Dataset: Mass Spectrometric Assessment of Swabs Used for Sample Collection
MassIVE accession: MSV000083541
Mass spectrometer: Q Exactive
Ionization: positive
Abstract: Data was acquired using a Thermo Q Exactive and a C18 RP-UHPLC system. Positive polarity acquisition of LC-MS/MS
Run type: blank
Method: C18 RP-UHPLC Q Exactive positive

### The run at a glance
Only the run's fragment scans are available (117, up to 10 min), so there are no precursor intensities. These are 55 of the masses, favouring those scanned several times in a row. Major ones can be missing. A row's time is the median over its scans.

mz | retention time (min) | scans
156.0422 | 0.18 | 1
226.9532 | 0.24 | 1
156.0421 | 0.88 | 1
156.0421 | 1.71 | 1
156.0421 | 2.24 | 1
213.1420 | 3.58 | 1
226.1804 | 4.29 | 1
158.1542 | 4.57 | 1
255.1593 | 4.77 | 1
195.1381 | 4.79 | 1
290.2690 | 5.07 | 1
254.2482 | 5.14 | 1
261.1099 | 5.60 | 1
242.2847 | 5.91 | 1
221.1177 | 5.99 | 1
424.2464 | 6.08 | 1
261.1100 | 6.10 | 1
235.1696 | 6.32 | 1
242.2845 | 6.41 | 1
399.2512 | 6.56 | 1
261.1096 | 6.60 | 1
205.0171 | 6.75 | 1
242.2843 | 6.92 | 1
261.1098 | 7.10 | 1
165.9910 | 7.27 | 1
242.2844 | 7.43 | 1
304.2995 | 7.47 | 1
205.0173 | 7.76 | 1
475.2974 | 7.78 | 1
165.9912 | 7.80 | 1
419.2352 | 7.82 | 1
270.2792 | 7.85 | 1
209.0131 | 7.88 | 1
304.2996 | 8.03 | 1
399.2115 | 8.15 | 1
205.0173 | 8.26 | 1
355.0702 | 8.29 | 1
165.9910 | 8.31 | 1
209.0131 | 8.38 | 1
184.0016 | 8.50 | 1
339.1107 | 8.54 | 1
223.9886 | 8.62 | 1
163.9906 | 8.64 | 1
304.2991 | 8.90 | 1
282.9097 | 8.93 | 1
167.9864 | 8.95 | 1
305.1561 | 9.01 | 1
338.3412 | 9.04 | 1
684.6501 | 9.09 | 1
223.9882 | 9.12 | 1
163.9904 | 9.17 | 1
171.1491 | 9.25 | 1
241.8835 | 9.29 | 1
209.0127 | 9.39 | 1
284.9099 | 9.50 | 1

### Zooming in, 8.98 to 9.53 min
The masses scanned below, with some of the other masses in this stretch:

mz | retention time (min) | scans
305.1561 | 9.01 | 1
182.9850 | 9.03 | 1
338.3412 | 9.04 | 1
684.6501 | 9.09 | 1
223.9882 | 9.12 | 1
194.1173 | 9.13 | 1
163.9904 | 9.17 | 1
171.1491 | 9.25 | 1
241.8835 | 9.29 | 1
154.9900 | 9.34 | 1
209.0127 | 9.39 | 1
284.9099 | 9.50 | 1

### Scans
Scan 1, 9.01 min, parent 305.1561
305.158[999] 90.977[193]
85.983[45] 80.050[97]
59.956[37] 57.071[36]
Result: No confident match or formula.

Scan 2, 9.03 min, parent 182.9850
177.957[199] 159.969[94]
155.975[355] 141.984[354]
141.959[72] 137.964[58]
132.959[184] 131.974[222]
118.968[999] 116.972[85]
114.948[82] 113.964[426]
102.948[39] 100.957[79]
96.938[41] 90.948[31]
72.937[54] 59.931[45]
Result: Likely inorganic or metal-containing ion.

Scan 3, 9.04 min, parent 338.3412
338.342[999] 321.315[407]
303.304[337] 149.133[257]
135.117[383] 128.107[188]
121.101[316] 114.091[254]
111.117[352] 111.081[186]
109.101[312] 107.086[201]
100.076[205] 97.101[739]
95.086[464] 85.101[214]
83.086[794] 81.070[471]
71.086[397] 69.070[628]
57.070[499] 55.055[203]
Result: Likely formula C22H43NO ([M+H]+, ion C22H44NO+). Likely class: Fatty Acyls.
Peak formulas, by exact mass:
- 55.055 C4H7+
- 57.070 C4H9+
- 69.070 C5H9+
- 71.086 C5H11+
- 81.070 C6H9+
- 83.086 C6H11+
- 85.101 C6H13+
- 95.086 C7H11+
- 97.101 C7H13+
- 100.076 C5H10NO+
- 107.086 C8H11+
- 109.101 C8H13+
- 111.081 C7H11O+
- 111.117 C8H15+
- 114.091 C6H12NO+
- 121.101 C9H13+
- 128.107 C7H14NO+
- 135.117 C10H15+
- 149.133 C11H17+
- 303.304 C22H39+ loss of H2O + NH3
- 321.315 C22H41O+ loss of NH3
- 338.342 C22H44NO+ (precursor)

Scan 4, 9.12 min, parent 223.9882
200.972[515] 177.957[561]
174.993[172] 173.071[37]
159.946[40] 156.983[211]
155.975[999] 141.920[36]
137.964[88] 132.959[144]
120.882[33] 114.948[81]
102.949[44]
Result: Likely inorganic or metal-containing ion.

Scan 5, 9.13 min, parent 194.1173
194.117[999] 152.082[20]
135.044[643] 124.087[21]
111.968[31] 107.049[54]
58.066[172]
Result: [M]+ of C11H16NO2; a weak lead is (4-carboxyphenyl)methyl-trimethylazanium, C[N+](C)(C)Cc1ccc(C(=O)O)cc1 or something close to it.
Peak formulas, by exact mass:
- 58.066 C3H8N+ loss of C8H8O2
- 107.049 C7H7O+ loss of C4H9NO
- 135.044 C8H7O2+ loss of C3H9N
- 194.117 C11H16NO2+ (precursor)
Ranked candidates for C11H16NO2 [M]+:
- (4-carboxyphenyl)methyl-trimethylazanium, C[N+](C)(C)Cc1ccc(C(=O)O)cc1 (0.48)
- (3-carboxyphenyl)methyl-trimethylazanium, C[N+](C)(C)Cc1cccc(C(=O)O)c1 (0.06)
- other (0.46)

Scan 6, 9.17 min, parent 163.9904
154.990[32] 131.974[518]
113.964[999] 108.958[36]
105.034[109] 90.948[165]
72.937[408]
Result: Likely inorganic or metal-containing ion.

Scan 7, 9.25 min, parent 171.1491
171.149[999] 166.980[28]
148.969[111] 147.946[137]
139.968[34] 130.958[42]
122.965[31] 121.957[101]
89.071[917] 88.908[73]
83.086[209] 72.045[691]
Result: [M+H]+ of C9H18N2O; best candidate, uncertain: 3-Cyclohexyl-1,1-dimethylurea, CN(C)C(=O)NC1CCCCC1.
Peak formulas, by exact mass:
- 72.045 C3H6NO+ loss of C6H13N
- 83.086 C6H11+ loss of C3H8N2O
- 89.071 C3H9N2O+ loss of C6H10
- 171.149 C9H19N2O+ (precursor)
Ranked candidates for C9H18N2O [M+H]+:
- 3-Cyclohexyl-1,1-dimethylurea, CN(C)C(=O)NC1CCCCC1 (0.70)
- other (0.30)

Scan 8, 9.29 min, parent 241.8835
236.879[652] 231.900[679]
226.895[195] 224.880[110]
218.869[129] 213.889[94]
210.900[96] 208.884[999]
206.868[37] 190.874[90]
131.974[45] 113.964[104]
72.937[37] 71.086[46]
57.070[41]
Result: Likely inorganic or metal-containing ion.

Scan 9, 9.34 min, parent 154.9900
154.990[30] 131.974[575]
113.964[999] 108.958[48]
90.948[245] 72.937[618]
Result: Likely inorganic or metal-containing ion.

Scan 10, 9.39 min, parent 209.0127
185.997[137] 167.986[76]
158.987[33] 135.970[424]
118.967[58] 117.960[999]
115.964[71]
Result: Likely inorganic or metal-containing ion.

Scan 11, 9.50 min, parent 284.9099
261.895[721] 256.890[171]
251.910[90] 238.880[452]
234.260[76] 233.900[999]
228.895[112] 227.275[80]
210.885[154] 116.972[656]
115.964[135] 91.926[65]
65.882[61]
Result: Likely inorganic or metal-containing ion.

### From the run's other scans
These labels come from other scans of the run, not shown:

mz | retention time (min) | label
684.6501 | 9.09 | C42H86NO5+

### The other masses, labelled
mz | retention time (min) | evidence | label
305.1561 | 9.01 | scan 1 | unknown
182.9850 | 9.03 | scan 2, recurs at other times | probably an inorganic or metal-containing ion (perhaps background, or a peak's tail)
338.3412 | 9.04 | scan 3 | probably C22H43NO [M+H]+
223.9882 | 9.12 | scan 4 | probably an inorganic or metal-containing ion
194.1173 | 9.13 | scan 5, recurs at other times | tentatively (4-carboxyphenyl)methyl-trimethylazanium or an isomer, C11H16NO2 [M]+, usually a lab contaminant (perhaps background, or a peak's tail)
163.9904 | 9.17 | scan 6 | probably an inorganic or metal-containing ion
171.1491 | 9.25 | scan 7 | tentatively 3-Cyclohexyl-1,1-dimethylurea, C9H18N2O [M+H]+
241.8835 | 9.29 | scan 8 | probably an inorganic or metal-containing ion
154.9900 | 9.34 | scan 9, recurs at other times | probably an inorganic or metal-containing ion (perhaps background, or a peak's tail)
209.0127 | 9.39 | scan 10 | probably an inorganic or metal-containing ion
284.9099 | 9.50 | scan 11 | probably an inorganic or metal-containing ion